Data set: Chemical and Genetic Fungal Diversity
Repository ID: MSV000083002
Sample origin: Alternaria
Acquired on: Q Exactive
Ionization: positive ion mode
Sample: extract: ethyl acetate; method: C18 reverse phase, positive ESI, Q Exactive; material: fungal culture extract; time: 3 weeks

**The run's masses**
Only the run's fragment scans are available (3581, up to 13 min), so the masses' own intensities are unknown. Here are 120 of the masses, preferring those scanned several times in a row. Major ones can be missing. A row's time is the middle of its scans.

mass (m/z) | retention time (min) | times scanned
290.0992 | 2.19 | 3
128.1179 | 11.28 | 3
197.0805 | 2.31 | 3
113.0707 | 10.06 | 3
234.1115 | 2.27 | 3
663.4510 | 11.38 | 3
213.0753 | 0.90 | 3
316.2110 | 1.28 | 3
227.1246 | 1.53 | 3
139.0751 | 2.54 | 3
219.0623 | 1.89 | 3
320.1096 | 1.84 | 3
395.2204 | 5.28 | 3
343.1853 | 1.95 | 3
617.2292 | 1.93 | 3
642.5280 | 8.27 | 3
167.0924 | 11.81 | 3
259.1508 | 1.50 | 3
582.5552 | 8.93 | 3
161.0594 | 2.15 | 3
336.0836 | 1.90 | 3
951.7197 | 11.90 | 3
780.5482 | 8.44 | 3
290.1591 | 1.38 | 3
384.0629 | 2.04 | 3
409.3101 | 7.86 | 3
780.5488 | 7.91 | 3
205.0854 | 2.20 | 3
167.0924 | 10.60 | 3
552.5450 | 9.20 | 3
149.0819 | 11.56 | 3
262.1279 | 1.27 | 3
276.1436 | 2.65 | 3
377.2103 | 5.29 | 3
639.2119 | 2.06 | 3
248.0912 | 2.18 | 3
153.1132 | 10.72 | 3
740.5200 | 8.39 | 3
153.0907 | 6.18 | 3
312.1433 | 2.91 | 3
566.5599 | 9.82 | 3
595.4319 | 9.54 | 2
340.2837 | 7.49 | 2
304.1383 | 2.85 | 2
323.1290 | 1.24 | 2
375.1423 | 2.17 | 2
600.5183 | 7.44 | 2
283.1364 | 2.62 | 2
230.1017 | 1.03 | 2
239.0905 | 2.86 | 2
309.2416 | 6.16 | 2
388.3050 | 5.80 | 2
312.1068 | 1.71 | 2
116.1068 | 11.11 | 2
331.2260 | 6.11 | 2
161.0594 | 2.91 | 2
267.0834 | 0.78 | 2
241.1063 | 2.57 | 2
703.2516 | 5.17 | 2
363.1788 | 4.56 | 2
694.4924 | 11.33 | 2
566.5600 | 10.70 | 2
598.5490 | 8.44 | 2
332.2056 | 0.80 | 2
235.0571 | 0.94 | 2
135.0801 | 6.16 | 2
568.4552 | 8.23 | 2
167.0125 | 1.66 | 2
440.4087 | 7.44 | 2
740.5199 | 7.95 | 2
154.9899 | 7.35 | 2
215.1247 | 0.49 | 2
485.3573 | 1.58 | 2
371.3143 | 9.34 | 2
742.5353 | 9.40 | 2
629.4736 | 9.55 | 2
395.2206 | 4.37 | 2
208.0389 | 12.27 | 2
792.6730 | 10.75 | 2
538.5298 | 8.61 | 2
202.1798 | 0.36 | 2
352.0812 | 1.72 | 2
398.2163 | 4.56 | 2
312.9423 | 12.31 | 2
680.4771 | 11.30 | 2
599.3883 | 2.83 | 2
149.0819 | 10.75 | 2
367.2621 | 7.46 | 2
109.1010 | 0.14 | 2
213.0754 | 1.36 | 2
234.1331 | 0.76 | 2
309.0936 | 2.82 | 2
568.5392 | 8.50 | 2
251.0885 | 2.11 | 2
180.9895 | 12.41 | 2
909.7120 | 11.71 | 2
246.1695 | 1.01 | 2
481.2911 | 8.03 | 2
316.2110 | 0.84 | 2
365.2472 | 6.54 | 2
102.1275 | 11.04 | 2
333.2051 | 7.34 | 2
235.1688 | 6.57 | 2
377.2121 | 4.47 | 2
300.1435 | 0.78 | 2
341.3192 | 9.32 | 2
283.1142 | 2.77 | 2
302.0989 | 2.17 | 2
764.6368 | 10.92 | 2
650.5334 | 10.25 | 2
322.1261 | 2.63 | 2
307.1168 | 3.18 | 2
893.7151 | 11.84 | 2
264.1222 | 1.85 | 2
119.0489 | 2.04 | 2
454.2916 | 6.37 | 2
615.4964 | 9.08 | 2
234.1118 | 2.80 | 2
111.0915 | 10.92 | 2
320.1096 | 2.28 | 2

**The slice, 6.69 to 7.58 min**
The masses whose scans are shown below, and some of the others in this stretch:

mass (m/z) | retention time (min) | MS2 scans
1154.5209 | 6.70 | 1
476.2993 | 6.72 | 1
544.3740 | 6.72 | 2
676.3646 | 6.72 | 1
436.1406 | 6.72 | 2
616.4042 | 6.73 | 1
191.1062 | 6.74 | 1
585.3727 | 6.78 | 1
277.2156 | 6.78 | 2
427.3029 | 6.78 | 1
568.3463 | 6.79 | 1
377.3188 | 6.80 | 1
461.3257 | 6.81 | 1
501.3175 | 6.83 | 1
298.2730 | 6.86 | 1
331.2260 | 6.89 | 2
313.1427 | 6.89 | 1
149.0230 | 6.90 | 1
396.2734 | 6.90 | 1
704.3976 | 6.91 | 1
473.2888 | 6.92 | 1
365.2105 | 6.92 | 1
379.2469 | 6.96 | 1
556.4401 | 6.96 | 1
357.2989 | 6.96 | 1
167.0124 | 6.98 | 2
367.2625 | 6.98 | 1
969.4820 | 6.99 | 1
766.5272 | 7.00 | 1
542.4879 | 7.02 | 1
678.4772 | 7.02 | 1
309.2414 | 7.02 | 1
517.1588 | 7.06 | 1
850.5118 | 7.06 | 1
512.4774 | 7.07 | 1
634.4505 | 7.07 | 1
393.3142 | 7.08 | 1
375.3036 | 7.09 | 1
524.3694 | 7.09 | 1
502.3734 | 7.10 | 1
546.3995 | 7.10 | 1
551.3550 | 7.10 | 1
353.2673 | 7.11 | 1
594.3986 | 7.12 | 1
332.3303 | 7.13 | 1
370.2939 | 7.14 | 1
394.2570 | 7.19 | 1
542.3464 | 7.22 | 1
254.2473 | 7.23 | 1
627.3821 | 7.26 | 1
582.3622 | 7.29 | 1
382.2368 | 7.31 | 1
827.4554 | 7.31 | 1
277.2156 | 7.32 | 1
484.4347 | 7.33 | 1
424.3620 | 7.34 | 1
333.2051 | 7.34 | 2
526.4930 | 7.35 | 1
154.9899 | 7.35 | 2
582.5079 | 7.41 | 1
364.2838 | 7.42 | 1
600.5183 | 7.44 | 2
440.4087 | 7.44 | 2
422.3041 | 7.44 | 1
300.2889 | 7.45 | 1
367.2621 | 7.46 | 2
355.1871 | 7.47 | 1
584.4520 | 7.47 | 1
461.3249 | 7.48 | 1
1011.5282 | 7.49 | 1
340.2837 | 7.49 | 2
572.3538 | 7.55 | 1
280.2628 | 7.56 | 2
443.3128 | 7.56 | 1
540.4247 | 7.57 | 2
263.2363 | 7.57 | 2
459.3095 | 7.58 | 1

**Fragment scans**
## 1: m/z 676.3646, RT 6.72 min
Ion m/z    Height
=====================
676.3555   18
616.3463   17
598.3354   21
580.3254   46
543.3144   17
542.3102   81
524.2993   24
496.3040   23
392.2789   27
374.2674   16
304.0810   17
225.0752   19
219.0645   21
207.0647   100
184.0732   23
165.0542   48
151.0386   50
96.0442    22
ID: Low-mass fragments fit 96.0442 C5H6NO+. Ranked ion formulas (unconfirmed): C34H55NNaO11+, score 0.11. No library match.

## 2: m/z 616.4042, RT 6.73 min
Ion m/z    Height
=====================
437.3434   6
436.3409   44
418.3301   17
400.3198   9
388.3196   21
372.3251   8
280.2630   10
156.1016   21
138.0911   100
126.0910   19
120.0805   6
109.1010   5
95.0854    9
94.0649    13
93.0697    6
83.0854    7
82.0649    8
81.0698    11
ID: Ion formula C32H58NO10+; adduct and structure open. (p = 0.92).
Annotated peaks:
  436.3409: C26H46NO4+
  418.3301: C26H44NO3+
  388.3196: C25H42NO2+
  372.3251: C25H42NO+
  280.2630: C18H34NO+
  156.1016: C8H14NO2+
  138.0911: C8H12NO+
  126.0910: C7H12NO+
  120.0805: C8H10N+
  109.1010: C8H13+
  95.0854: C7H11+
  94.0649: C6H8N+
  93.0697: C7H9+
  83.0854: C6H11+
  82.0649: C5H8N+
  81.0698: C6H9+

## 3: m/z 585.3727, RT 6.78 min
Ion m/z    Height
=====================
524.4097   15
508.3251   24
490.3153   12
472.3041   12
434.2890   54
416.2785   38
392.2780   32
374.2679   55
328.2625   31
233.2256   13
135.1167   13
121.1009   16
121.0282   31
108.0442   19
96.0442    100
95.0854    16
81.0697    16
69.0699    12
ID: Ion formula probably C30H53N2O9+. (p = 0.57).
Annotated peaks:
  508.3251: C28H46NO7+ (C2H7NO2 lost)
  490.3153: C28H44NO6+
  472.3041: C28H42NO5+
  434.2890: C25H40NO5+
  392.2780: C23H38NO4+
  374.2679: C23H36NO3+
  328.2625: C22H34NO+
  233.2256: C17H29+
  135.1167: C10H15+
  121.0282: C7H5O2+
  108.0442: C6H6NO+
  96.0442: C5H6NO+
  95.0854: C7H11+
  81.0697: C6H9+
  69.0699: C5H9+

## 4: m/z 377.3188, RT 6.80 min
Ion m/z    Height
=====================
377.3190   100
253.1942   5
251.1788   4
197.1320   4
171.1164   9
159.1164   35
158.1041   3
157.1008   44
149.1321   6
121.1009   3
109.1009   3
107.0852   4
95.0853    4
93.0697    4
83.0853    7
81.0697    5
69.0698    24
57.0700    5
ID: Ion formula C28H41+; adduct and structure open. (p = 0.99).
Annotated peaks:
  377.3190: precursor
  253.1942: C19H25+
  251.1788: C19H23+
  197.1320: C15H17+
  171.1164: C13H15+
  159.1164: C12H15+
  157.1008: C12H13+
  149.1321: C11H17+
  109.1009: C8H13+
  107.0852: C8H11+
  95.0853: C7H11+
  93.0697: C7H9+
  83.0853: C6H11+
  81.0697: C6H9+
  69.0698: C5H9+
  57.0700: C4H9+
Possible structures for C28H44O2 [M+H-2H2O]+ (probability):
  CC1=C(C=CC2=CCCC3(C)C2CCC3C(C)C=CC(C)C(C)C)CC(O)CC1O: 0.06
  CC(C)C(C)C=CC(C)C1CCC2C3=C(CCC21C)C1(C)CCC(O)CC1(O)C=C3 (in silico): 0.05
  not listed: 0.89

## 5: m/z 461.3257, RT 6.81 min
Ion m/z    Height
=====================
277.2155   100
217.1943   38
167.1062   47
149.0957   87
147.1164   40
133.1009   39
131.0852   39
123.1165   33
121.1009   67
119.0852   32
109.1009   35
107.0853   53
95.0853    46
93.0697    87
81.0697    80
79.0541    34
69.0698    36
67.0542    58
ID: Ion formula probably C28H45O5+. This ion alone may not settle the call. (p = 0.80).
Annotated peaks:
  277.2155: C18H29O2+
  217.1943: C16H25+
  167.1062: C10H15O2+
  149.0957: C10H13O+
  147.1164: C11H15+
  133.1009: C10H13+
  131.0852: C10H11+
  123.1165: C9H15+
  119.0852: C9H11+
  109.1009: C8H13+
  107.0853: C8H11+
  95.0853: C7H11+
  93.0697: C7H9+
  81.0697: C6H9+
  79.0541: C6H7+
  69.0698: C5H9+
  67.0542: C5H7+

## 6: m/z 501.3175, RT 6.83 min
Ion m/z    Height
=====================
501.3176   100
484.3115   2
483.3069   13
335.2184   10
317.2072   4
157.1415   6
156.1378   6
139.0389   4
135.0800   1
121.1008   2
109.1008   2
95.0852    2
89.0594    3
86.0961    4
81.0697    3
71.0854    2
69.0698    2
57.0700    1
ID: Neutral losses: H2O to 483.3069. Low-mass fragments fit 156.1378 C9H18NO+, 139.0389 C7H7O3+, 135.0800 C9H11O+, 109.1008 C8H13+, 95.0852 C7H11+, 89.0594 C4H9O2+, 86.0961 C5H12N+, 81.0697 C6H9+, 71.0854 C5H11+, 69.0698 C5H9+, 57.0700 C4H9+. Commonly read as 89.0594 (polyethylene glycol unit), 86.0961 (leucine or isoleucine immonium), though other structures fit. No formula scored well. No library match.

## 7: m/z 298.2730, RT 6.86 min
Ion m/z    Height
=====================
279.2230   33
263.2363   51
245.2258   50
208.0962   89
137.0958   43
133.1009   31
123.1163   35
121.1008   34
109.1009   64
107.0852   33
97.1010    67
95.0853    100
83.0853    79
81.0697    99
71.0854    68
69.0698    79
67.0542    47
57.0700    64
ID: Ion formula C18H36NO2+; adduct and structure open. (p = 1.00).
Annotated peaks:
  263.2363: C18H31O+ (H2O + NH3 lost)
  245.2258: C18H29+ (2 H2O + NH3 lost)
  137.0958: C9H13O+
  133.1009: C10H13+
  123.1163: C9H15+
  109.1009: C8H13+
  107.0852: C8H11+
  97.1010: C7H13+
  95.0853: C7H11+
  83.0853: C6H11+
  81.0697: C6H9+
  71.0854: C5H11+
  69.0698: C5H9+
  67.0542: C5H7+
  57.0700: C4H9+

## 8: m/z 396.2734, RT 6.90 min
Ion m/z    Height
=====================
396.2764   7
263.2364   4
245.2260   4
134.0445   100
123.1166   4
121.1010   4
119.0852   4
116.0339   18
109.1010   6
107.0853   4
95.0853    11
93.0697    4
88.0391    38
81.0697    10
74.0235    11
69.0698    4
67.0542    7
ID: C22H38NO5+; most likely C22H37NO5 as [M+H]+. No structure assigned. (p = 0.98).
Annotated peaks:
  396.2764: precursor
  134.0445: C4H8NO4+
  116.0339: C4H6NO3+
  109.1010: C8H13+
  95.0853: C7H11+
  88.0391: C3H6NO2+
  81.0697: C6H9+
  74.0235: C2H4NO2+
  69.0698: C5H9+
  67.0542: C5H7+

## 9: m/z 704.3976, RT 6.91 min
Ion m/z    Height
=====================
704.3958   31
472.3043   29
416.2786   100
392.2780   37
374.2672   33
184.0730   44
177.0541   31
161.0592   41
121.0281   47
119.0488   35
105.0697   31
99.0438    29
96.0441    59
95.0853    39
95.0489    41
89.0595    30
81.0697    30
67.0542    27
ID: Low-mass fragments fit 105.0697 C8H9+, 99.0438 C5H7O2+, 96.0441 C5H6NO+, 95.0853 C7H11+, 95.0489 C6H7O+, 89.0595 C4H9O2+, 81.0697 C6H9+, 67.0542 C5H7+. Commonly read as 89.0595 (polyethylene glycol unit), though other structures fit. Ranked ion formulas (unconfirmed): C38H58NO11+, score 0.36. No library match.

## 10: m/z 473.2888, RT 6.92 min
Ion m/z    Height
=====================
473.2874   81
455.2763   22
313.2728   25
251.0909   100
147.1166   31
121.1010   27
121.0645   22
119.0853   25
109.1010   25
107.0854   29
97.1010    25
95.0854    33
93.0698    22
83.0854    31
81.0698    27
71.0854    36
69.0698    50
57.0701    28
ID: Formula only (level 4): ion C28H41O6+; adduct uncertain.
Annotated peaks:
  473.2874: precursor
  251.0909: C13H15O5+
  147.1166: C11H15+
  121.0645: C8H9O+
  119.0853: C9H11+
  109.1010: C8H13+
  107.0854: C8H11+
  97.1010: C7H13+
  95.0854: C7H11+
  93.0698: C7H9+
  83.0854: C6H11+
  81.0698: C6H9+
  71.0854: C5H11+
  69.0698: C5H9+
  57.0701: C4H9+

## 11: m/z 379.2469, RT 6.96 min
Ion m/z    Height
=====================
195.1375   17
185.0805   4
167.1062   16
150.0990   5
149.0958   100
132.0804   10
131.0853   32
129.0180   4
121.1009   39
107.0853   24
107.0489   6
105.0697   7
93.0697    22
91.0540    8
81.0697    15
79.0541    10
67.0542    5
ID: Ion formula C22H35O5+; adduct and structure open. (p = 1.00).
Annotated peaks:
  195.1375: C12H19O2+
  167.1062: C10H15O2+
  149.0958: C10H13O+
  131.0853: C10H11+
  129.0180: C5H5O4+
  107.0853: C8H11+
  107.0489: C7H7O+
  105.0697: C8H9+
  93.0697: C7H9+
  91.0540: C7H7+
  81.0697: C6H9+
  79.0541: C6H7+
  67.0542: C5H7+

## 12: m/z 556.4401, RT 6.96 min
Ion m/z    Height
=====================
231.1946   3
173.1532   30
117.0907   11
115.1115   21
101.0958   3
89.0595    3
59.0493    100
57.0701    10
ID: C28H62NO9+; most likely C28H58O9 as [M+NH4]+. No structure assigned. (p = 0.97). Class: Organooxygen compounds.
Annotated peaks:
  173.1532: C10H21O2+
  117.0907: C6H13O2+
  115.1115: C7H15O+
  59.0493: C3H7O+
  57.0701: C4H9+
Possible structures for C28H58O9 [M+NH4]+ (probability):
  CCCCOCC(C)OCC(C)OCC(C)OCC(C)OCC(C)OCC(C)OCC(C)OCC(C)O: 0.49
  CCCCOC(C)COC(C)COC(C)COC(C)COC(C)COC(C)COC(C)COC(C)CO: 0.08
  not listed: 0.43

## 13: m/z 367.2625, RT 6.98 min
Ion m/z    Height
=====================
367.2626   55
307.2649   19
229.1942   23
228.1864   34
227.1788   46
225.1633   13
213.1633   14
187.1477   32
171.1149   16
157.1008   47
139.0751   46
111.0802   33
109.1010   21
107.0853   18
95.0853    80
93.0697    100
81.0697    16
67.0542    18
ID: Ion formula C25H35O2+; adduct and structure open. (p = 0.98).
Annotated peaks:
  367.2626: precursor
  229.1942: C17H25+
  228.1864: C17H24+•
  227.1788: C17H23+
  225.1633: C17H21+
  213.1633: C16H21+
  187.1477: C14H19+
  157.1008: C12H13+
  139.0751: C8H11O2+
  111.0802: C7H11O+
  109.1010: C8H13+
  107.0853: C8H11+
  95.0853: C7H11+
  93.0697: C7H9+
  81.0697: C6H9+
  67.0542: C5H7+

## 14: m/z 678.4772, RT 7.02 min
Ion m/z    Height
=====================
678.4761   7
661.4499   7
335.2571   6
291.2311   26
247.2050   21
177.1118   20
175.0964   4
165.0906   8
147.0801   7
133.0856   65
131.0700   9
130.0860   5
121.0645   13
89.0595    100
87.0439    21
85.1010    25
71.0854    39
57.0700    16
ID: Ion formula C35H68NO11+; adduct and structure open. (p = 0.99).
Annotated peaks:
  678.4761: precursor
  661.4499: C35H65O11+ (NH3 lost)
  335.2571: C21H35O3+
  291.2311: C19H31O2+
  247.2050: C17H27O+
  177.1118: C8H17O4+
  175.0964: C8H15O4+
  165.0906: C10H13O2+
  147.0801: C10H11O+
  133.0856: C6H13O3+
  131.0700: C6H11O3+
  121.0645: C8H9O+
  89.0595: C4H9O2+
  87.0439: C4H7O2+
  85.1010: C6H13+
  71.0854: C5H11+
  57.0700: C4H9+

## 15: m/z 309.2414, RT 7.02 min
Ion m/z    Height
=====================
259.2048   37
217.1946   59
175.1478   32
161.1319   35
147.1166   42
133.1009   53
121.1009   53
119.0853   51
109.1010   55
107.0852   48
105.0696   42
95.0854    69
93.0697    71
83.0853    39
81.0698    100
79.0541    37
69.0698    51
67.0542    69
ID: Ion formula C19H33O3+; adduct and structure open. (p = 1.00).
Annotated peaks:
  259.2048: C18H27O+
  217.1946: C16H25+ (C3H8O3 lost)
  175.1478: C13H19+
  161.1319: C12H17+
  147.1166: C11H15+
  133.1009: C10H13+
  119.0853: C9H11+
  109.1010: C8H13+
  107.0852: C8H11+
  105.0696: C8H9+
  95.0854: C7H11+
  93.0697: C7H9+
  83.0853: C6H11+
  81.0698: C6H9+
  79.0541: C6H7+
  69.0698: C5H9+
  67.0542: C5H7+

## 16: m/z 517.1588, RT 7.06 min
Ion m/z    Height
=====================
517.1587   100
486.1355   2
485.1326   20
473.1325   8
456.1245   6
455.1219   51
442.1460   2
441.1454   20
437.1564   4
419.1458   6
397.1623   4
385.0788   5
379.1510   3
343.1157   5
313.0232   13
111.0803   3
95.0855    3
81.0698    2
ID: Neutral losses: CH4O to 485.1326. Low-mass fragments fit 111.0803 C7H11O+, 95.0855 C7H11+. No formula scored well. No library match.

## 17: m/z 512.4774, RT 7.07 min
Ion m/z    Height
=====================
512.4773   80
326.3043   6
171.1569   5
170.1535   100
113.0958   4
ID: Ion formula probably C30H62N3O3+. (p = 0.67).
Annotated peaks:
  512.4773: precursor
  326.3043: C20H40NO2+
  170.1535: C10H20NO+
  113.0958: C7H13O+

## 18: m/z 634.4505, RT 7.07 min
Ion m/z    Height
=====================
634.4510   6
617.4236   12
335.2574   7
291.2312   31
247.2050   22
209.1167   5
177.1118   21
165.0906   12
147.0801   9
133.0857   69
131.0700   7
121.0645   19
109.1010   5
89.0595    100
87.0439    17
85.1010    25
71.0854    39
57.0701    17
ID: [M+NH4]+, C33H60O10, CCCCCCCCCc1ccc(OCCOCCOCCOCCOCCOCCOCCOCCOCCO)cc1, Nonoxynol-9 [level 2].
Annotated peaks:
  634.4510: precursor
  617.4236: C33H61O10+ (NH3 lost)
  335.2574: C21H35O3+
  291.2312: C19H31O2+
  247.2050: C17H27O+
  209.1167: C12H17O3+
  177.1118: C8H17O4+
  165.0906: C10H13O2+
  147.0801: C10H11O+
  133.0857: C6H13O3+
  131.0700: C6H11O3+
  121.0645: C8H9O+
  89.0595: C4H9O2+
  87.0439: C4H7O2+
  85.1010: C6H13+
  71.0854: C5H11+
  57.0701: C4H9+

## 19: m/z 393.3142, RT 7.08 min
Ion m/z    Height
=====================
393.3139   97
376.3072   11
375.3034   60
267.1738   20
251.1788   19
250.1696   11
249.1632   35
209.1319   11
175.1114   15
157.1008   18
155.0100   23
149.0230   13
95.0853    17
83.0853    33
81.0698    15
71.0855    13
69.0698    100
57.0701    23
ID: Ion formula C28H41O+; adduct and structure open. (p = 0.97).
Annotated peaks:
  393.3139: precursor
  375.3034: C28H39+ (H2O lost)
  267.1738: C19H23O+
  251.1788: C19H23+
  249.1632: C19H21+
  209.1319: C16H17+
  175.1114: C12H15O+
  157.1008: C12H13+
  95.0853: C7H11+
  83.0853: C6H11+
  81.0698: C6H9+
  71.0855: C5H11+
  69.0698: C5H9+
  57.0701: C4H9+

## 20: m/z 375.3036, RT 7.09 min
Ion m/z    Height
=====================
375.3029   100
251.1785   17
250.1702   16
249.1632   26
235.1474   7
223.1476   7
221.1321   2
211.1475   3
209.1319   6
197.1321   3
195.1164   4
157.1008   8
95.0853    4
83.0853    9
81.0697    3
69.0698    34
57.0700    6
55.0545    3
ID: Ion formula C28H39+; adduct and structure open. (p = 1.00).
Annotated peaks:
  375.3029: precursor
  251.1785: C19H23+
  250.1702: C19H22+•
  249.1632: C19H21+
  235.1474: C18H19+
  223.1476: C17H19+
  221.1321: C17H17+
  211.1475: C16H19+
  209.1319: C16H17+
  197.1321: C15H17+
  195.1164: C15H15+
  157.1008: C12H13+
  95.0853: C7H11+
  83.0853: C6H11+
  81.0697: C6H9+
  69.0698: C5H9+
  57.0700: C4H9+
  55.0545: C4H7+

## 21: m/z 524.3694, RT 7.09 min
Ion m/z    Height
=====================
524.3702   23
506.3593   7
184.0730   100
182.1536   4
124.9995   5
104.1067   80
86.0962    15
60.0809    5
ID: Level 3: LPC 18:0 | C26H54NO7P | [M+H]+. The spectrum gives chain length, not branching or attachment site.
Annotated peaks:
  524.3702: precursor
  506.3593: C26H53NO6P+ (H2O lost)
  184.0730: C5H15NO4P+
  182.1536: C11H20NO+
  124.9995: C2H6O4P+
  104.1067: C5H14NO+
  86.0962: C5H12N+
  60.0809: C3H10N+

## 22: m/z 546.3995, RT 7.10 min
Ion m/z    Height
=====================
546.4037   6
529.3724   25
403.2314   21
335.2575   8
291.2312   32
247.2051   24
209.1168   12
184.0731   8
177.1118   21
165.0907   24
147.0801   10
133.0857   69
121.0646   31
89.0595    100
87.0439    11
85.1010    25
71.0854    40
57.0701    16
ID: Ion formula C29H56NO8+; adduct and structure open. (p = 1.00).
Annotated peaks:
  546.4037: precursor
  529.3724: C29H53O8+ (NH3 lost)
  403.2314: C20H35O8+
  291.2312: C19H31O2+
  247.2051: C17H27O+
  209.1168: C12H17O3+
  165.0907: C10H13O2+
  147.0801: C10H11O+
  121.0646: C8H9O+
  87.0439: C4H7O2+
  85.1010: C6H13+
  71.0854: C5H11+
  57.0701: C4H9+

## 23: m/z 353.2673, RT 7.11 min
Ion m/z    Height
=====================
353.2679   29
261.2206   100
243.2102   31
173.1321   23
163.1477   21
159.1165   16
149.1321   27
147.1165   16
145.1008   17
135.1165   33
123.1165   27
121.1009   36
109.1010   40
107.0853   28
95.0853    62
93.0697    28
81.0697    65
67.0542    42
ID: [M+H]+ of MG 18:3, C21H36O4. (p = 0.93).
Annotated peaks:
  353.2679: precursor
  261.2206: C18H29O+ (C3H8O3 lost)
  243.2102: C18H27+
  173.1321: C13H17+
  163.1477: C12H19+
  159.1165: C12H15+
  149.1321: C11H17+
  147.1165: C11H15+
  145.1008: C11H13+
  135.1165: C10H15+
  123.1165: C9H15+
  109.1010: C8H13+
  107.0853: C8H11+
  95.0853: C7H11+
  93.0697: C7H9+
  81.0697: C6H9+
  67.0542: C5H7+

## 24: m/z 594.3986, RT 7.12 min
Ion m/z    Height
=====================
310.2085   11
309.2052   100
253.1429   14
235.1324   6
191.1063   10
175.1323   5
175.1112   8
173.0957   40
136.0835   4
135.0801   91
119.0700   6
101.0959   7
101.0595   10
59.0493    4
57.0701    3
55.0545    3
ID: C33H56NO8+; most likely C33H52O8 as [M+NH4]+. No structure assigned. (p = 0.99).
Annotated peaks:
  309.2052: C18H29O4+
  253.1429: C14H21O4+
  235.1324: C14H19O3+
  191.1063: C12H15O2+
  175.1323: C9H19O3+
  175.1112: C12H15O+
  173.0957: C12H13O+
  135.0801: C9H11O+
  119.0700: C5H11O3+
  101.0959: C6H13O+
  101.0595: C5H9O2+
Possible structures for C33H52O8 [M+NH4]+ (probability):
  CCCCOCCOCC(O)COc1ccc(C(C)(C)c2ccc(OCC(O)COCCOCCCC)cc2)cc1 (in silico): 0.21
  not listed: 0.79

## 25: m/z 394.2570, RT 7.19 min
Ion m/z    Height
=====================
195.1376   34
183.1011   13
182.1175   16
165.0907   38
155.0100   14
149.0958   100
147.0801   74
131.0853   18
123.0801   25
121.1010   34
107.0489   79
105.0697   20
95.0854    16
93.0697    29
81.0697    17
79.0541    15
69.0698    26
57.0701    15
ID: Ion formula probably C22H36NO5+. This ion alone may not settle the call. (p = 0.69).
Annotated peaks:
  195.1376: C12H19O2+
  183.1011: C10H15O3+
  182.1175: C10H16NO2+
  165.0907: C10H13O2+
  149.0958: C10H13O+
  147.0801: C10H11O+
  131.0853: C10H11+
  123.0801: C8H11O+
  107.0489: C7H7O+
  105.0697: C8H9+
  95.0854: C7H11+
  93.0697: C7H9+
  81.0697: C6H9+
  79.0541: C6H7+
  69.0698: C5H9+
  57.0701: C4H9+

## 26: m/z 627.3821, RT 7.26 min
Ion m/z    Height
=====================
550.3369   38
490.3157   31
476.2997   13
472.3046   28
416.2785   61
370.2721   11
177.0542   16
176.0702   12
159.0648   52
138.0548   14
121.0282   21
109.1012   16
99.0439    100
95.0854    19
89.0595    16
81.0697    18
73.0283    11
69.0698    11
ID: Low-mass fragments fit 159.0648 C7H11O4+, 138.0548 C7H8NO2+, 109.1012 C8H13+, 99.0439 C5H7O2+, 95.0854 C7H11+, 89.0595 C4H9O2+, 81.0697 C6H9+, 73.0283 C3H5O2+, 69.0698 C5H9+. Commonly read as 89.0595 (polyethylene glycol unit), though other structures fit. No formula scored well. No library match.

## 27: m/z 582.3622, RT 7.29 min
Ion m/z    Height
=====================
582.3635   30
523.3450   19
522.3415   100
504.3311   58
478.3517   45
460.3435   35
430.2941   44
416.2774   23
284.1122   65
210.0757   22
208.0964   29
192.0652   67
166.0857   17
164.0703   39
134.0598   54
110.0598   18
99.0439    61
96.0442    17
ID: Neutral losses: C2H4O2 to 522.3415. Ranked ion formulas (unconfirmed): C31H52NO9+, score 0.82. If C31H52NO9+: fragment formulas: 522.3415 C29H48NO7+, 504.3311 C29H46NO6+, 478.3517 C28H48NO5+, 430.2941 C26H40NO4+, 416.2774 C25H38NO4+, 284.1122 C13H18NO6+, 210.0757 C10H12NO4+, 208.0964 C11H14NO3+, 192.0652 C10H10NO3+, 166.0857 C9H12NO2+, 164.0703 C9H10NO2+, 99.0439 C5H7O2+. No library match.

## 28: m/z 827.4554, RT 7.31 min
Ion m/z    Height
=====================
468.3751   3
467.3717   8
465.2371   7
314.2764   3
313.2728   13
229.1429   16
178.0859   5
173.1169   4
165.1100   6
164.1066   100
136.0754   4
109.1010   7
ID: Low-mass fragments fit 164.1066 C10H14NO+, 109.1010 C8H13+. No formula scored well. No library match.

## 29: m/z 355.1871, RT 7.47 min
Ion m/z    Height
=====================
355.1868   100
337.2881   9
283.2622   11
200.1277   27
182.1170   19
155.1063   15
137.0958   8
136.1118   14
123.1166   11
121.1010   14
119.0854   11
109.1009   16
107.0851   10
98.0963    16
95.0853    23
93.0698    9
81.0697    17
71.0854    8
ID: Ion formula C20H28NaO4+; adduct and structure open. This ion alone may not settle the call. (p = 0.97).
Annotated peaks:
  355.1868: precursor
  155.1063: C9H15O2+
  137.0958: C9H13O+
  123.1166: C9H15+
  119.0854: C9H11+
  109.1009: C8H13+
  107.0851: C8H11+
  95.0853: C7H11+
  93.0698: C7H9+
  81.0697: C6H9+
  71.0854: C5H11+

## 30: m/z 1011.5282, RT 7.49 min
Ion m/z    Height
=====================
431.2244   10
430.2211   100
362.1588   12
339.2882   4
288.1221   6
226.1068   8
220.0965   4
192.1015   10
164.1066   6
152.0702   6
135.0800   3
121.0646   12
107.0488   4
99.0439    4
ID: Low-mass fragments fit 164.1066 C10H14NO+, 152.0702 C8H10NO2+, 121.0646 C8H9O+. No formula scored well. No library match.

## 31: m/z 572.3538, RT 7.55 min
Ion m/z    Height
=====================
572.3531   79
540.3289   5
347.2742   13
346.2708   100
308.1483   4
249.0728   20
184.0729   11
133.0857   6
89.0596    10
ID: Low-mass fragments fit 133.0857 C6H13O3+, 89.0596 C4H9O2+. Ranked ion formulas (unconfirmed): C31H51NNaO7+, score 0.16. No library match.

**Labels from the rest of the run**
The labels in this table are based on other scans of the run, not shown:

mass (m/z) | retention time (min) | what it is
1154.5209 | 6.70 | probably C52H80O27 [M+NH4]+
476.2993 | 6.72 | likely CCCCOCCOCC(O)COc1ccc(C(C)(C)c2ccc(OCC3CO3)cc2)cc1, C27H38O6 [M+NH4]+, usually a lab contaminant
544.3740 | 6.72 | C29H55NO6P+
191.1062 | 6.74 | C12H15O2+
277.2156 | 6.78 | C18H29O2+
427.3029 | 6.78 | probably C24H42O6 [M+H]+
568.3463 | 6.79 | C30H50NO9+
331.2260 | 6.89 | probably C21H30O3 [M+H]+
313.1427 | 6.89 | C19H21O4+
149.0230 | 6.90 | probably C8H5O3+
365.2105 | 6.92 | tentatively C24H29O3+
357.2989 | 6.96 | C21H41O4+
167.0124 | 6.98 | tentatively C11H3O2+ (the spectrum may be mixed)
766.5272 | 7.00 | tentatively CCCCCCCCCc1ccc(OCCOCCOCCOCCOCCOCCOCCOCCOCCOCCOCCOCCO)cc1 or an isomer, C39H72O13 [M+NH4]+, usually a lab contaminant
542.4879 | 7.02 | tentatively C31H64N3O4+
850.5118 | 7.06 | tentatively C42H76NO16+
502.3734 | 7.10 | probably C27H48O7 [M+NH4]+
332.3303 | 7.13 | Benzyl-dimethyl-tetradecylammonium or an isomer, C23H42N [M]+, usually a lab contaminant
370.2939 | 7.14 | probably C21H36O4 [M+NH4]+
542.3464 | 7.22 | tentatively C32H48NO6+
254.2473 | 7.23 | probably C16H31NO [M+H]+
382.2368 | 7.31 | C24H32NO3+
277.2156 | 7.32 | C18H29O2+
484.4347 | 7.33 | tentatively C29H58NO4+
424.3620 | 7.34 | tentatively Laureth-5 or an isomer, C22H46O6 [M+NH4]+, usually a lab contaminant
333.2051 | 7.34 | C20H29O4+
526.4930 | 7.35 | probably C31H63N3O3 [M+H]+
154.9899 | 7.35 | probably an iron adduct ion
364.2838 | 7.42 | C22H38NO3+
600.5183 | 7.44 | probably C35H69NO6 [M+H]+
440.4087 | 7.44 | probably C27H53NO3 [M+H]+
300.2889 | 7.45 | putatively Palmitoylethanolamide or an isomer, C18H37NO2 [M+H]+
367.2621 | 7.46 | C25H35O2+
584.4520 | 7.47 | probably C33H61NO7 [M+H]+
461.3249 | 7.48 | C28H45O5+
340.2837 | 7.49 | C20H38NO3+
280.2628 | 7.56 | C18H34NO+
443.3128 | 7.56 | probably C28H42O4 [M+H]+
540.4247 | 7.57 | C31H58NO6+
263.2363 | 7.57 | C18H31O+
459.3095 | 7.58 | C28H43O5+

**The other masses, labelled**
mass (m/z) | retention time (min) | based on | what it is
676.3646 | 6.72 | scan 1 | unknown
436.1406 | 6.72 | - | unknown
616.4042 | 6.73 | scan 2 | C32H58NO10+
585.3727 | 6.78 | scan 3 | tentatively C30H53N2O9+
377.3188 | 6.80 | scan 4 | C28H41+
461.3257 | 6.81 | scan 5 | tentatively C28H45O5+
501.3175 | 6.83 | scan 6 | unknown
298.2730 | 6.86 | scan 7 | C18H36NO2+
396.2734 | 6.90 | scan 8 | probably C22H37NO5 [M+H]+
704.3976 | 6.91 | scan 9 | unknown
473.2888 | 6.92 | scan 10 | C28H41O6+
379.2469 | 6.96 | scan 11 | C22H35O5+
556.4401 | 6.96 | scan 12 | probably C28H58O9 [M+NH4]+
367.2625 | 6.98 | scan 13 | C25H35O2+
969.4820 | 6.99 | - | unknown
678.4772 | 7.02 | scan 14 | C35H68NO11+
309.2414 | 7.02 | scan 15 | C19H33O3+
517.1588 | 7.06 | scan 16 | unknown
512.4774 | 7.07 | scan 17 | tentatively C30H62N3O3+
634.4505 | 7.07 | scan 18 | putatively Nonoxynol-9, C33H60O10 [M+NH4]+, usually a lab contaminant
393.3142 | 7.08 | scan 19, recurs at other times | C28H41O+ (perhaps background, or a peak's tail)
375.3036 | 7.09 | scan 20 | C28H39+
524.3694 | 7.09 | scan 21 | LPC 18:0, C26H54NO7P [M+H]+
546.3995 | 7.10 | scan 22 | C29H56NO8+
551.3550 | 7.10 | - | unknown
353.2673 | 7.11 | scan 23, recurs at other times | MG 18:3, C21H36O4 [M+H]+ (perhaps background, or a peak's tail)
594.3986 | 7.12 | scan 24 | probably C33H52O8 [M+NH4]+
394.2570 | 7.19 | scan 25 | tentatively C22H36NO5+
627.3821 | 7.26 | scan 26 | unknown
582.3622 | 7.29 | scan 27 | unknown
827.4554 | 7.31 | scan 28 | unknown
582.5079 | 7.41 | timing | probably [M+H-H2O]+ of the molecule that gives 600.5183 (C35H69NO6)
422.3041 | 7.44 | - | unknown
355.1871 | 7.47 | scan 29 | probably C20H28NaO4+
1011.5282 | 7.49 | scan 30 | unknown
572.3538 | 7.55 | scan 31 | unknown

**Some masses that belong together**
- At 7.44 min, 2 masses probably come from one molecule, C35H69NO6: 600.5183 [M+H]+ and 582.5079 [M+H-H2O]+.